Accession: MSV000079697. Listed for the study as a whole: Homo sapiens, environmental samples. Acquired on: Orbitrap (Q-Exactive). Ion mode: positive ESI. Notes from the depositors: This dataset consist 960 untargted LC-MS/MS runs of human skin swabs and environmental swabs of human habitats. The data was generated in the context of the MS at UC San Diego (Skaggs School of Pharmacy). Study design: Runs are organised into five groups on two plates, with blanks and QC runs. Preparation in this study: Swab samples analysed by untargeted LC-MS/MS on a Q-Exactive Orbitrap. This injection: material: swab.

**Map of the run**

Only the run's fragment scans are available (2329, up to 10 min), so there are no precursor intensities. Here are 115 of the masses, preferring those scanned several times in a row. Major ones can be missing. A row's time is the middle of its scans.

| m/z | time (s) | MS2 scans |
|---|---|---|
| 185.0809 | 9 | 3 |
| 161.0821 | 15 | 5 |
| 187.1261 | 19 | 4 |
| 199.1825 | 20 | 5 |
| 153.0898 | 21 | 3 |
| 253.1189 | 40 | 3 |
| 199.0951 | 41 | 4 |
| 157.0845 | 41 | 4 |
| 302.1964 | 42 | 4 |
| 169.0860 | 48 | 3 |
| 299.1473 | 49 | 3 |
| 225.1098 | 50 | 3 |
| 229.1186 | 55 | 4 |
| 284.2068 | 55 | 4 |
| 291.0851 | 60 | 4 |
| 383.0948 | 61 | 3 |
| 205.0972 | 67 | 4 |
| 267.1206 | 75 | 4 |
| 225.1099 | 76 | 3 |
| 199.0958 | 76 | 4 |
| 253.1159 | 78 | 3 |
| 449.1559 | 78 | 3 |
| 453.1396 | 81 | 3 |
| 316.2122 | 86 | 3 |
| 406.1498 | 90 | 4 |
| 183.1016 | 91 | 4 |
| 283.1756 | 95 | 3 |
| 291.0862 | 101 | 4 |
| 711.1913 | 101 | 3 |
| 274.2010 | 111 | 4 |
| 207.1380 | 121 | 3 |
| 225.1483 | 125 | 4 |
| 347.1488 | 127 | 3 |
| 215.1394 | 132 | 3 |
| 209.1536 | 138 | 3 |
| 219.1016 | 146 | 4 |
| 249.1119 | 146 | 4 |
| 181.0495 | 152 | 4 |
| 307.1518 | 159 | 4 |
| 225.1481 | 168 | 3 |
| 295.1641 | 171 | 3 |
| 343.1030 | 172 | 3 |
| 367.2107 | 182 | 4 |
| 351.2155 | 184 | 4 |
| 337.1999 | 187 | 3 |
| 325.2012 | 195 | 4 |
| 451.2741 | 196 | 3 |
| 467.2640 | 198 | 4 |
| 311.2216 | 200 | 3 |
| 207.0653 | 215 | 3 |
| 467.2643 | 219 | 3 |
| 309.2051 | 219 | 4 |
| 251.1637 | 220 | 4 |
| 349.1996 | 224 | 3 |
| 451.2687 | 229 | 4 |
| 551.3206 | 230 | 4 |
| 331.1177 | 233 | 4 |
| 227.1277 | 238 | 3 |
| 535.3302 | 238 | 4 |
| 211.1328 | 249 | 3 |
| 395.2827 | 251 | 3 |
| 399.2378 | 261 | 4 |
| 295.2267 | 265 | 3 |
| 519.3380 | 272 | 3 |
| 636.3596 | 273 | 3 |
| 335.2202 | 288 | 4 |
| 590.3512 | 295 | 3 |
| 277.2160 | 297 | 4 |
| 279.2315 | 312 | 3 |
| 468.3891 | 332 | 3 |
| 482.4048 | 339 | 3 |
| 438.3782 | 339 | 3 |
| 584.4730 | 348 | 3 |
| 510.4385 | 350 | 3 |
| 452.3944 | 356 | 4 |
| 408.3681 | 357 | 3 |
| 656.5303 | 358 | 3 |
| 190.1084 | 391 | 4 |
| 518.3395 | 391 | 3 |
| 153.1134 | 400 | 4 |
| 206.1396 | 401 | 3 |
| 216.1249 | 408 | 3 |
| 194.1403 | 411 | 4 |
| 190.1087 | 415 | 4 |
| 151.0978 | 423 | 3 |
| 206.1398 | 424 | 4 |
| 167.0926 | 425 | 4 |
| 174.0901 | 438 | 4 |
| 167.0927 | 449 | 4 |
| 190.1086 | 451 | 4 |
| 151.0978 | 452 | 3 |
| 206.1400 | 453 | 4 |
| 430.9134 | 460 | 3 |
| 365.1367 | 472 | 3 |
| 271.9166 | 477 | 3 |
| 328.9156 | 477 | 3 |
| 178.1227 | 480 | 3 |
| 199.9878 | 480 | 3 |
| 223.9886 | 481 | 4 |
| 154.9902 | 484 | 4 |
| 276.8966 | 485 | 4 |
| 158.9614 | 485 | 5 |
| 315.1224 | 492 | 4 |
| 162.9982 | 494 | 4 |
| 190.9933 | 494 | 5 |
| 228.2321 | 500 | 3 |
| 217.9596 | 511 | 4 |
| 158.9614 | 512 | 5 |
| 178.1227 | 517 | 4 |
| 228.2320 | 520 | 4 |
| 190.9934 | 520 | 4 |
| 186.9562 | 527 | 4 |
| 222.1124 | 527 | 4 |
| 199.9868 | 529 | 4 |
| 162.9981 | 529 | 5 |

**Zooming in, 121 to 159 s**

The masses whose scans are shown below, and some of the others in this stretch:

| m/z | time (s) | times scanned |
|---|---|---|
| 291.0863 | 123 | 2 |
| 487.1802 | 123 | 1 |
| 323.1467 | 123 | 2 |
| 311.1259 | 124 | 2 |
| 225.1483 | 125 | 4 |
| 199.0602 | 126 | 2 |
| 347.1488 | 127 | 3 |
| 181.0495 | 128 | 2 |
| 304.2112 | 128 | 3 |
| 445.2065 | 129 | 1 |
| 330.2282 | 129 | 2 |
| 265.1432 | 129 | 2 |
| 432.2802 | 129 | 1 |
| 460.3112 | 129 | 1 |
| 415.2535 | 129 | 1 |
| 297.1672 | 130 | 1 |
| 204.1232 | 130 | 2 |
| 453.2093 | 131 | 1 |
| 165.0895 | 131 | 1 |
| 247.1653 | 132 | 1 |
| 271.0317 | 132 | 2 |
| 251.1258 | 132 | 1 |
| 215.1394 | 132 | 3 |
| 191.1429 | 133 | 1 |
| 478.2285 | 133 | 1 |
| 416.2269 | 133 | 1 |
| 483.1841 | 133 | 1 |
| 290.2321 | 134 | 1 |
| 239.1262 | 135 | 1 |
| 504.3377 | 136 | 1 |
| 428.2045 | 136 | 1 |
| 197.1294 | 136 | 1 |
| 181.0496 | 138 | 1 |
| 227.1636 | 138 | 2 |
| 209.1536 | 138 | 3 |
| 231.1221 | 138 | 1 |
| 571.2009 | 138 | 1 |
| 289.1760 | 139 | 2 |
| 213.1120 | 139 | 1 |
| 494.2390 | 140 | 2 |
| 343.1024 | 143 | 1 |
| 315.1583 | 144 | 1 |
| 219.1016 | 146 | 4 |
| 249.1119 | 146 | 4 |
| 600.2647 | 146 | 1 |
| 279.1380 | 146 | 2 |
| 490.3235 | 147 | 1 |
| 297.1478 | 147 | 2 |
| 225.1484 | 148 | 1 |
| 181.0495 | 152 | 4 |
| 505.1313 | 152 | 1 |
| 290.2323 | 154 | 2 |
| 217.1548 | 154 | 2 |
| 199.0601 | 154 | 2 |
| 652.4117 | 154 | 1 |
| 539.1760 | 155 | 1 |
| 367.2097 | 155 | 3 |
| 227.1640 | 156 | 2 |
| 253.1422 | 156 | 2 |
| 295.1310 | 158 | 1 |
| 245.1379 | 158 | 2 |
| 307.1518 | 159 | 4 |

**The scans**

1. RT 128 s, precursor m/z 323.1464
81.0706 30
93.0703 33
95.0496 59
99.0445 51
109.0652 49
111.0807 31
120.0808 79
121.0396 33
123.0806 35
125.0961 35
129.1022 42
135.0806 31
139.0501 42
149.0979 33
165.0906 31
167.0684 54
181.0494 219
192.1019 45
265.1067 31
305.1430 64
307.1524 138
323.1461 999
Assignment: Small ions: 139.0501 C6H7N2O2+, 129.1022 C6H13N2O+, 120.0808 C8H10N+, 111.0807 C7H11O+, 109.0652 C7H9O+, 99.0445 C5H7O2+, 95.0496 C6H7O+, 93.0703 C7H9+, 81.0706 C6H9+. Formula candidates: C13H19N6O4+ 0.19. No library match.

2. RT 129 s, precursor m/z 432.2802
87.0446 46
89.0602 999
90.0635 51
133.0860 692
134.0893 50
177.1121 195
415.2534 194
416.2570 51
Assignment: Likely Nonaethylene glycol, OCCOCCOCCOCCOCCOCCOCCOCCOCCO (C18H38O10, [M+NH4]+). (p = 0.88).
Structure candidates for C18H38O10 [M+NH4]+, most likely first: 88% Nonaethylene glycol, OCCOCCOCCOCCOCCOCCOCCOCCOCCO; 12% something else
Annotated peaks: 415.2534 C18H39O10+ (loss of NH3); 177.1121 C8H17O4+ from *CCOCCOCCOCCO; 133.0860 C6H13O3+ from *CCOCCOCCO; 89.0602 C4H9O2+ from *CCOCCO; 87.0446 C4H7O2+

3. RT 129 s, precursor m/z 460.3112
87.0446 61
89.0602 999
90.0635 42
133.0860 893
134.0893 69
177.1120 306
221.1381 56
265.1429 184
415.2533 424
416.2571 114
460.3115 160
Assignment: [M+NH4]+ of C20H42O10; best candidate, uncertain: PEG-10EO, CCOCCOCCOCCOCCOCCOCCOCCOCCOCCO. (p = 0.54).
Structure candidates for C20H42O10 [M+NH4]+, most likely first: 54% PEG-10EO, CCOCCOCCOCCOCCOCCOCCOCCOCCOCCO; 46% something else
Annotated peaks: 460.3115 C20H46NO10+ (precursor); 415.2533 C18H39O10+ (loss of C2H7N); 221.1381 C10H21O5+; 177.1120 C8H17O4+; 133.0860 C6H13O3+; 89.0602 C4H9O2+; 87.0446 C4H7O2+

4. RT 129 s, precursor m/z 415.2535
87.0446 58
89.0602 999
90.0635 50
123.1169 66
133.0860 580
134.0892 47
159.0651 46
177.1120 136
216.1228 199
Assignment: Comes out with scan 2, and the two masses fit one molecule, C18H38O10, as [M+NH4]+ there and [M+H]+ here. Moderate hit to Nonaethylene glycol, C(COCCOCCOCCOCCOCCOCCOCCO)OCCO; C18H38O10 as [M+H]+. The formula is firmer than the structure.
Annotated peaks: 177.1120 C8H17O4+; 133.0860 C6H13O3+; 89.0602 C4H9O2+; 87.0446 C4H7O2+

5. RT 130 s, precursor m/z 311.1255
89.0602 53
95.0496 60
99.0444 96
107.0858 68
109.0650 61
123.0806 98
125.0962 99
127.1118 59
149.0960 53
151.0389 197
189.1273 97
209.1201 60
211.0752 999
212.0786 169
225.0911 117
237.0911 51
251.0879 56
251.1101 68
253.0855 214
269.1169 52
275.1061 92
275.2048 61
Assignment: Small ions: 149.0960 C10H13O+, 127.1118 C8H15O+, 109.0650 C7H9O+, 107.0858 C8H11+, 99.0444 C5H7O2+, 95.0496 C6H7O+, 89.0602 C4H9O2+. No confident formula. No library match.

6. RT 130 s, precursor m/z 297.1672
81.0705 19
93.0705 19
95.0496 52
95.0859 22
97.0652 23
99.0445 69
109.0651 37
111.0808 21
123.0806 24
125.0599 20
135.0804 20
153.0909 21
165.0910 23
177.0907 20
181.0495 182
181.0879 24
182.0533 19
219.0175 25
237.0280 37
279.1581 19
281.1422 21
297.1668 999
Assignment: Best ion formula, uncertain: C14H26NaO5+. (p = 0.68).
Annotated peaks: 297.1668 C14H26NaO5+ (precursor); 279.1581 C14H24NaO4+ (loss of H2O); 177.0907 C11H13O2+; 153.0909 C9H13O2+; 125.0599 C7H9O2+; 111.0808 C7H11O+; 109.0651 C7H9O+; 99.0445 C5H7O2+; 97.0652 C6H9O+; 95.0859 C7H11+; 95.0496 C6H7O+; 93.0705 C7H9+; 81.0705 C6H9+

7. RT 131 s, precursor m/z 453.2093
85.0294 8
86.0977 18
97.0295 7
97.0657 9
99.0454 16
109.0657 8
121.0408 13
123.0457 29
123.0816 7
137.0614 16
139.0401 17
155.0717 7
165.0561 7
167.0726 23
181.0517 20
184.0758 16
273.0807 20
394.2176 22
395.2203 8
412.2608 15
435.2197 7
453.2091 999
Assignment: Appears at about the same time as scan 2, and the two masses fit one molecule, C18H38O10, as [M+NH4]+ there and [M+K]+ here. From this scan alone: No confident formula. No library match.

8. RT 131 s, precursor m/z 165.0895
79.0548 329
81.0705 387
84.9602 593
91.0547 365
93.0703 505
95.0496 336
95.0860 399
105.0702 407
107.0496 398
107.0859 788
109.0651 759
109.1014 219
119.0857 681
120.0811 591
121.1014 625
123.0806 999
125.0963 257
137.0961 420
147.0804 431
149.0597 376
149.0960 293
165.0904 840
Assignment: Small ions: 137.0961 C9H13O+, 120.0811 C8H10N+, 119.0857 C9H11+, 109.1014 C8H13+, 109.0651 C7H9O+, 107.0859 C8H11+, 107.0496 C7H7O+, 105.0702 C8H9+, 95.0860 C7H11+, 95.0496 C6H7O+, 93.0703 C7H9+, 91.0547 C7H7+, 81.0705 C6H9+. No confident formula. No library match.

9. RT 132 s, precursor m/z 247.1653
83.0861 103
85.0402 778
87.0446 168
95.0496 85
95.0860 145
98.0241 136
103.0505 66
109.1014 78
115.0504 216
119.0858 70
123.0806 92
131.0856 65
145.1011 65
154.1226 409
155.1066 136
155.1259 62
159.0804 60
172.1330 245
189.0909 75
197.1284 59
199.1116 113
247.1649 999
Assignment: Neutral losses: C2H5NO2 to 172.1330. Small ions: 155.1066 C9H15O2+, 115.0504 C4H7N2O2+, 109.1014 C8H13+, 103.0505 C3H7N2O2+, 95.0860 C7H11+, 95.0496 C6H7O+, 87.0446 C4H7O2+, 85.0402 C3H5N2O+, 83.0861 C6H11+. Formula candidates: C11H23N2O4+ 0.48. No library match.

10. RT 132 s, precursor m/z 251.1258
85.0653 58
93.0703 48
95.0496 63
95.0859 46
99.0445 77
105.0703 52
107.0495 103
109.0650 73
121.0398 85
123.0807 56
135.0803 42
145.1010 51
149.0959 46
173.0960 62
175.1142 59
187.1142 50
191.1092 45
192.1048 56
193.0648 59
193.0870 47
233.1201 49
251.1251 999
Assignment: Likely formula C12H20O4 ([M+Na]+, ion C12H20NaO4+). (p = 0.75).
Annotated peaks: 251.1251 C12H20NaO4+ (precursor); 173.0960 C12H13O+; 149.0959 C10H13O+; 145.1010 C11H13+; 109.0650 C7H9O+; 107.0495 C7H7O+; 105.0703 C8H9+; 99.0445 C5H7O2+; 95.0859 C7H11+; 95.0496 C6H7O+; 93.0703 C7H9+; 85.0653 C5H9O+

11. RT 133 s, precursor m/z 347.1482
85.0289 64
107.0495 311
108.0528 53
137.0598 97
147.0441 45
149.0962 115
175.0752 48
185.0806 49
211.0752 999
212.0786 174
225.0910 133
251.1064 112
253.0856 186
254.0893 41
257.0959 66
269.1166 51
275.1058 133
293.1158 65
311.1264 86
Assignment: Tentatively Oc1ccc2cc1-c1cc(ccc1O)CC(O)C(O)CC(O)C(O)C2 or a related isomer (C19H22O6, [M+H]+). (p = 0.51).
Structure candidates for C19H22O6 [M+H]+, most likely first: 35% Oc1ccc2cc1-c1cc(ccc1O)CC(O)C(O)CC(O)C(O)C2; 10% Oc1ccc2cc1-c1cc(ccc1O)CC(O)C(O)C(O)CC(O)C2; 55% something else
Annotated peaks: 275.1058 C19H15O2+; 269.1166 C17H17O3+ (loss of C2H6O3); 257.0959 C19H13O+; 253.0856 C16H13O3+; 251.1064 C17H15O2+; 225.0910 C15H13O2+; 211.0752 C14H11O2+; 185.0806 C9H13O4+; 175.0752 C11H11O2+; 149.0962 C10H13O+; 147.0441 C9H7O2+; 137.0598 C8H9O2+; 107.0495 C7H7O+; 85.0289 C4H5O2+

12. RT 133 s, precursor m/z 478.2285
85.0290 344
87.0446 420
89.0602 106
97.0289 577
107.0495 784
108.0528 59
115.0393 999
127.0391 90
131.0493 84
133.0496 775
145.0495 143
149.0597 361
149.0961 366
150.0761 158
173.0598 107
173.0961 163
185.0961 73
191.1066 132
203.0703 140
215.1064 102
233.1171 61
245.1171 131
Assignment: Level 2: C21H32O11 | [M+NH4]+ | CC(CCc1ccc(O)cc1)OC1OC(COC2OCC(O)(CO)C2O)C(O)C(O)C1O No standard was run, so an isomer is possible.
Annotated peaks: 245.1171 C15H17O3+; 233.1171 C14H17O3+; 215.1064 C14H15O2+; 203.0703 C12H11O3+; 191.1066 C12H15O2+; 185.0961 C13H13O+; 173.0961 C12H13O+; 173.0598 C11H9O2+; 150.0761 C5H12NO4+; 149.0961 C10H13O+; 149.0597 C9H9O2+; 145.0495 C6H9O4+; 133.0496 C5H9O4+; 131.0493 C9H7O+; 127.0391 C6H7O3+; 115.0393 C5H7O3+; 107.0495 C7H7O+; 97.0289 C5H5O2+; 87.0446 C4H7O2+; 85.0290 C4H5O2+

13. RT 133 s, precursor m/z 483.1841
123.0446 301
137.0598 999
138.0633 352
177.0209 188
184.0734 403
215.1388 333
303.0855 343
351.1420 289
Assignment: Comes out with scan 12, and together they fit one molecule, C21H32O11, as [M+NH4]+ there and [M+Na]+ here. Without that clue: Neutral losses: C5H8O4 to 351.1420. Small ions: 123.0446 C7H7O2+. No confident formula. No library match.

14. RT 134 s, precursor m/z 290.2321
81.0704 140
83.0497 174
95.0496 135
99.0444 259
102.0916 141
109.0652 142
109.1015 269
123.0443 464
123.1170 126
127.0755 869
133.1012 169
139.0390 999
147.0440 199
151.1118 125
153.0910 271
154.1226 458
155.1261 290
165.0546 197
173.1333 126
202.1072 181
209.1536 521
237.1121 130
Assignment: Likely formula C15H31NO4 ([M+H]+, ion C15H32NO4+). This scan alone may not settle the call. (p = 0.72).
Annotated peaks: 209.1536 C13H21O2+; 173.1333 C13H17+; 154.1226 C9H16NO+; 153.0910 C9H13O2+; 151.1118 C10H15O+; 133.1012 C10H13+; 127.0755 C7H11O2+; 123.1170 C9H15+; 123.0443 C7H7O2+; 109.1015 C8H13+; 109.0652 C7H9O+; 102.0916 C5H12NO+; 99.0444 C5H7O2+; 95.0496 C6H7O+; 83.0497 C5H7O+; 81.0704 C6H9+

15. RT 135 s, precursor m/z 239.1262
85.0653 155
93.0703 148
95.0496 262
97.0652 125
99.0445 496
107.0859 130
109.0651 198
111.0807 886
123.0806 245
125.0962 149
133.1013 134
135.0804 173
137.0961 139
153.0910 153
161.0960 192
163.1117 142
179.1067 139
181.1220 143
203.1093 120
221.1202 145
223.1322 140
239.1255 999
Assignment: Best ion formula, uncertain: C11H20NaO4+. This spectrum alone may not be enough to confirm it. (p = 0.63).
Annotated peaks: 239.1255 C11H20NaO4+ (precursor); 181.1220 C11H17O2+; 179.1067 C11H15O2+; 163.1117 C11H15O+; 161.0960 C11H13O+; 153.0910 C9H13O2+; 137.0961 C9H13O+; 133.1013 C10H13+; 111.0807 C7H11O+; 109.0651 C7H9O+; 107.0859 C8H11+; 99.0445 C5H7O2+; 97.0652 C6H9O+; 95.0496 C6H7O+; 93.0703 C7H9+; 85.0653 C5H9O+

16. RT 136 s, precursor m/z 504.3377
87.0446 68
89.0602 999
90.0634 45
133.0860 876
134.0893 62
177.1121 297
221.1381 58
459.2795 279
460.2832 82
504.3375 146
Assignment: [M+NH4]+ of C22H46O11; best candidate, uncertain: CCOCCOCCOCCOCCOCCOCCOCCOCCOCCOCCO. (p = 0.64).
Structure candidates for C22H46O11 [M+NH4]+, most likely first: 64% CCOCCOCCOCCOCCOCCOCCOCCOCCOCCOCCO; 3% OCCOCCOCCOCCOCCCCOCCOCCOCCOCCOCCO; 33% something else
Annotated peaks: 504.3375 C22H50NO11+ (precursor); 459.2795 C20H43O11+ (loss of C2H7N); 221.1381 C10H21O5+; 177.1121 C8H17O4+; 133.0860 C6H13O3+; 89.0602 C4H9O2+; 87.0446 C4H7O2+

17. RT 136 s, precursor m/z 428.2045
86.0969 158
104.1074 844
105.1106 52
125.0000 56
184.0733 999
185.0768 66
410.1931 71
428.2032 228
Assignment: Likely the lipid LPC 9:1;O2 (C17H34NO9P, [M+H]+). (p = 0.77).
Annotated peaks: 428.2032 C17H35NO9P+ (precursor); 410.1931 C17H33NO8P+ (loss of H2O); 184.0733 C5H15NO4P+; 125.0000 C2H6O4P+; 104.1074 C5H14NO+; 86.0969 C5H12N+

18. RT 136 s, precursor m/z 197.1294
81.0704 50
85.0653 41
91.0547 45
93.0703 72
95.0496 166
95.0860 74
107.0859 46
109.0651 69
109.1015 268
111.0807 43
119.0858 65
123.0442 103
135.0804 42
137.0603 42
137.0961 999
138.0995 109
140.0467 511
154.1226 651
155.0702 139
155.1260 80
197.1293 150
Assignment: Likely formula C10H16N2O2 ([M+H]+, ion C10H17N2O2+). (p = 0.72).
Annotated peaks: 197.1293 C10H17N2O2+ (precursor); 154.1226 C9H16NO+ (loss of HNCO); 137.0961 C9H13O+ (loss of CH4N2O); 137.0603 C8H9O2+ (loss of C2H8N2); 123.0442 C7H7O2+ (loss of C3H10N2); 119.0858 C9H11+ (loss of CH6N2O2); 111.0807 C7H11O+ (loss of C3H6N2O); 109.1015 C8H13+ (loss of C2H4N2O2); 109.0651 C7H9O+ (loss of C3H8N2O); 107.0859 C8H11+ (loss of C2H6N2O2); 95.0860 C7H11+; 95.0496 C6H7O+; 93.0703 C7H9+; 91.0547 C7H7+; 85.0653 C5H9O+; 81.0704 C6H9+

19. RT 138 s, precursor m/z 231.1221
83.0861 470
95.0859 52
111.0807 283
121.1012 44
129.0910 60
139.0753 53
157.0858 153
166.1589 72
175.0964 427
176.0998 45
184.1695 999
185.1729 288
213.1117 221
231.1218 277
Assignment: Likely formula C11H18O5 ([M+H]+, ion C11H19O5+). (p = 0.81).
Structure candidates for C11H18O5 [M+H]+, most likely first: 23% 8-(oxiran-2-ylmethoxy)-8-oxooctanoic acid, O=C(O)CCCCCCC(=O)OCC1CO1; 77% something else
Annotated peaks: 231.1218 C11H19O5+ (precursor); 213.1117 C11H17O4+ (loss of H2O); 175.0964 C8H15O4+ (loss of C3H4O); 157.0858 C8H13O3+ (loss of C3H6O2); 139.0753 C8H11O2+ (loss of C3H8O3); 129.0910 C7H13O2+; 111.0807 C7H11O+; 95.0859 C7H11+; 83.0861 C6H11+

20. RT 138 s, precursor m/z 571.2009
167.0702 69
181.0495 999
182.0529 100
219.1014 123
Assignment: Likely formula C26H34O14 ([M+H]+, ion C26H35O14+). (p = 0.88).
Annotated peaks: 219.1014 C13H15O3+; 181.0495 C9H9O4+; 167.0702 C9H11O3+

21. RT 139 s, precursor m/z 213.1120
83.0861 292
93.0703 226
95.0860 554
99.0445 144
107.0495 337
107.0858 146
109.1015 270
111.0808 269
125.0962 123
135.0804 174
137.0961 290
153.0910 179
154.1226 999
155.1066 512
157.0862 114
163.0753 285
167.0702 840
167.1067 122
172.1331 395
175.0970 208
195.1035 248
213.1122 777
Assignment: Likely formula C11H16O4 ([M+H]+, ion C11H17O4+). (p = 0.90).
Structure candidates for C11H16O4 [M+H]+, most likely first: 14% 4-(3-hydroxypropyl)-2,6-dimethoxyphenol, COc1cc(CCCO)cc(OC)c1O; 86% something else
Annotated peaks: 213.1122 C11H17O4+ (precursor); 175.0970 C8H15O4+ (loss of C3H2); 167.1067 C10H15O2+ (loss of CH2O2); 167.0702 C9H11O3+ (loss of C2H6O); 163.0753 C10H11O2+; 157.0862 C8H13O3+ (loss of C3H4O); 155.1066 C9H15O2+ (loss of C2H2O2); 153.0910 C9H13O2+ (loss of C2H4O2); 137.0961 C9H13O+ (loss of C2H4O3); 111.0808 C7H11O+; 109.1015 C8H13+; 107.0858 C8H11+; 107.0495 C7H7O+; 99.0445 C5H7O2+; 95.0860 C7H11+; 93.0703 C7H9+; 83.0861 C6H11+

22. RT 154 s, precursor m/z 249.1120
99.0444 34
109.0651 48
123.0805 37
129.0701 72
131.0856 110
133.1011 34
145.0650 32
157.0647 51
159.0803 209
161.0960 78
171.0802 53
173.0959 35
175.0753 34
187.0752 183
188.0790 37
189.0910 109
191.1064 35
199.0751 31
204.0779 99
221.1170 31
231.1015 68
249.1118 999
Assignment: The ion is C14H17O4+. (p = 1.00).
Annotated peaks: 249.1118 C14H17O4+ (precursor); 231.1015 C14H15O3+ (loss of H2O); 221.1170 C13H17O3+ (loss of CO); 204.0779 C12H12O3+•; 199.0751 C13H11O2+; 191.1064 C12H15O2+ (loss of C2H2O2); 189.0910 C12H13O2+ (loss of C2H4O2); 187.0752 C12H11O2+ (loss of C2H6O2); 175.0753 C11H11O2+ (loss of C3H6O2); 173.0959 C12H13O+ (loss of C2H4O3); 171.0802 C12H11O+ (loss of C2H6O3); 161.0960 C11H13O+ (loss of C3H4O3); 159.0803 C11H11O+ (loss of C3H6O3); 157.0647 C11H9O+ (loss of C3H8O3); 145.0650 C10H9O+; 133.1011 C10H13+; 131.0856 C10H11+; 129.0701 C10H9+; 109.0651 C7H9O+; 99.0444 C5H7O2+

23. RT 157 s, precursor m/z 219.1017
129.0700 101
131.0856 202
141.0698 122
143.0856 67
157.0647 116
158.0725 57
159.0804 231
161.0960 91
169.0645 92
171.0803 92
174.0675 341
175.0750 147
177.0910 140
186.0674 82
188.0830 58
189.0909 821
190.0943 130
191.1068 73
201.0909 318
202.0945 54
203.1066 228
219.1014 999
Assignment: The ion is C13H15O3+. (p = 1.00).
Annotated peaks: 219.1014 C13H15O3+ (precursor); 201.0909 C13H13O2+ (loss of H2O); 191.1068 C12H15O2+ (loss of CO); 189.0909 C12H13O2+ (loss of CH2O); 186.0674 C12H10O2+•; 177.0910 C11H13O2+ (loss of C2H2O); 175.0750 C11H11O2+ (loss of C2H4O); 174.0675 C11H10O2+•; 171.0803 C12H11O+ (loss of CH4O2); 169.0645 C12H9O+; 161.0960 C11H13O+ (loss of C2H2O2); 159.0804 C11H11O+ (loss of C2H4O2); 157.0647 C11H9O+ (loss of C2H6O2); 143.0856 C11H11+ (loss of C2H4O3); 141.0698 C11H9+ (loss of C2H6O3); 131.0856 C10H11+ (loss of C3H4O3); 129.0700 C10H9+ (loss of C3H6O3)

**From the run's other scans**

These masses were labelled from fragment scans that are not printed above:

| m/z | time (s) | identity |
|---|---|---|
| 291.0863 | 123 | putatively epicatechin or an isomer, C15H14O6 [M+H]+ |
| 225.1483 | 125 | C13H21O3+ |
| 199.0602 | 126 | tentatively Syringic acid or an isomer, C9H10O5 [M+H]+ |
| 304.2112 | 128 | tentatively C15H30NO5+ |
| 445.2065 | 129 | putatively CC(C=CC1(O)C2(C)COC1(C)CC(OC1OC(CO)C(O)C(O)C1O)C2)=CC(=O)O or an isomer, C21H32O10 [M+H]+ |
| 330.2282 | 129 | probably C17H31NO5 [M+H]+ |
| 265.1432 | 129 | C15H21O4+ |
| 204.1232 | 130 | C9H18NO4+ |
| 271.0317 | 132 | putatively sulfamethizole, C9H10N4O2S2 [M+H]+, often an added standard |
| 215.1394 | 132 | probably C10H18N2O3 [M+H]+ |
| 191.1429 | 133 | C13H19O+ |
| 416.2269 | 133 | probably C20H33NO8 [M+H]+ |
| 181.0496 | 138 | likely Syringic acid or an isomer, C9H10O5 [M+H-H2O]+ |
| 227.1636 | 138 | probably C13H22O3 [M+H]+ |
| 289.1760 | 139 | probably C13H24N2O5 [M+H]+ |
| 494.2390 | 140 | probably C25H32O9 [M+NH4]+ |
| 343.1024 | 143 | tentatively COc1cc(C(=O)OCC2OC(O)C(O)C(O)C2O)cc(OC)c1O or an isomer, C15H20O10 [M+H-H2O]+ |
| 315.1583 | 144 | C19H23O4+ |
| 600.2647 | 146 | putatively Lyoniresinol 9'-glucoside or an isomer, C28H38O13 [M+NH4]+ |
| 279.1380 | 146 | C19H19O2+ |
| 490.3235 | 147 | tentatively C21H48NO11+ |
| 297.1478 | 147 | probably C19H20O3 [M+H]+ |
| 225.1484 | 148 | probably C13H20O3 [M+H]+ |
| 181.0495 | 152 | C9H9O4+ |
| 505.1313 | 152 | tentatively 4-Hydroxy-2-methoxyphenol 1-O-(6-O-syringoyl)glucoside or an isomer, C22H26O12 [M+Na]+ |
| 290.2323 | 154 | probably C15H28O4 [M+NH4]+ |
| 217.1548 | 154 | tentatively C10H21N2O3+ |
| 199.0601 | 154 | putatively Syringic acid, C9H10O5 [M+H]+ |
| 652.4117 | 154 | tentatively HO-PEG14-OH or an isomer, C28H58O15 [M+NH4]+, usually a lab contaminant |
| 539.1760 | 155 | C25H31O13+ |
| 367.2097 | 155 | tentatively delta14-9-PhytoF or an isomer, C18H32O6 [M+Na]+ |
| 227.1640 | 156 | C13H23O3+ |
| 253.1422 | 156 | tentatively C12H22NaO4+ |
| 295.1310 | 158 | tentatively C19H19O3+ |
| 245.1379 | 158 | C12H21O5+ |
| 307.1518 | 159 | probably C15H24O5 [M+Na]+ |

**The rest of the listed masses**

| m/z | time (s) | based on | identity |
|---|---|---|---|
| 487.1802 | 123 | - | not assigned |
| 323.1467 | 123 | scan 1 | not assigned |
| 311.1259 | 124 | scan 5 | not assigned |
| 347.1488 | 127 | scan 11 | tentatively Oc1ccc2cc1-c1cc(ccc1O)CC(O)C(O)CC(O)C(O)C2 or an isomer, C19H22O6 [M+H]+ |
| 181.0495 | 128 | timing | probably [M+H-H2O]+ of the molecule that gives 199.0602 (tentatively Syringic acid or an isomer) |
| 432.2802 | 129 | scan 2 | likely Nonaethylene glycol, C18H38O10 [M+NH4]+, usually a lab contaminant |
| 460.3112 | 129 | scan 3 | tentatively PEG-10EO, C20H42O10 [M+NH4]+, usually a lab contaminant |
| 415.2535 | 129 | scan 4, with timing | probably [M+H]+ of the molecule that gives 432.2802 (likely Nonaethylene glycol), usually a lab contaminant |
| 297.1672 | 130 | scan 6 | tentatively C14H26NaO5+ |
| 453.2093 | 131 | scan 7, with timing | probably [M+K]+ of the molecule that gives 432.2802 (likely Nonaethylene glycol), usually a lab contaminant |
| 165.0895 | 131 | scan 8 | not assigned |
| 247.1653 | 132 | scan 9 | not assigned |
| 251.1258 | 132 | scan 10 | probably C12H20O4 [M+Na]+ |
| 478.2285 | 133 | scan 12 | putatively CC(CCc1ccc(O)cc1)OC1OC(COC2OCC(O)(CO)C2O)C(O)C(O)C1O or an isomer, C21H32O11 [M+NH4]+ |
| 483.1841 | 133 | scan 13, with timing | probably [M+Na]+ of the molecule that gives 478.2285 (C21H32O11) |
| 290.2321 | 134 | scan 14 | probably C15H31NO4 [M+H]+ |
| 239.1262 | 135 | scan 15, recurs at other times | tentatively C11H20NaO4+ (perhaps background, or a peak's tail) |
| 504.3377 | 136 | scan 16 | tentatively CCOCCOCCOCCOCCOCCOCCOCCOCCOCCOCCO, C22H46O11 [M+NH4]+, usually a lab contaminant |
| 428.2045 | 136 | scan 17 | likely LPC 9:1;O2, C17H34NO9P [M+H]+ |
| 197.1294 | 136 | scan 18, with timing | probably [M+H-H2O]+ of the molecule that gives 215.1394 (C10H18N2O3) |
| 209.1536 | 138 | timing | probably [M+H-H2O]+ of the molecule that gives 227.1636 (C13H22O3) |
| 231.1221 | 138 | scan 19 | probably C11H18O5 [M+H]+ |
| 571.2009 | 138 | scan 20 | probably C26H34O14 [M+H]+ |
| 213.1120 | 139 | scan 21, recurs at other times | probably C11H16O4 [M+H]+ (perhaps background, or a peak's tail) |
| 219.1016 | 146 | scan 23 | C13H15O3+ |
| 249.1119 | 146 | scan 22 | C14H17O4+ |

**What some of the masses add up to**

- At 126 s, 2 masses probably come from one molecule, tentatively Syringic acid or an isomer (C9H10O5): 199.0602 [M+H]+ and 181.0495 [M+H-H2O]+.
- At 129 s, 3 masses probably come from one molecule, likely Nonaethylene glycol (C18H38O10), usually a lab contaminant: 432.2802 [M+NH4]+, 415.2535 [M+H]+ and 453.2093 [M+K]+.
- At 132 s, 2 masses probably come from one molecule, C10H18N2O3: 215.1394 [M+H]+ and 197.1294 [M+H-H2O]+.
- At 133 s, 2 masses probably come from one molecule, putatively CC(CCc1ccc(O)cc1)OC1OC(COC2OCC(O)(CO)C2O)C(O)C(O)C1O or an isomer (C21H32O11): 478.2285 [M+NH4]+ and 483.1841 [M+Na]+.
- At 138 s, 2 masses probably come from one molecule, C13H22O3: 227.1636 [M+H]+ and 209.1536 [M+H-H2O]+.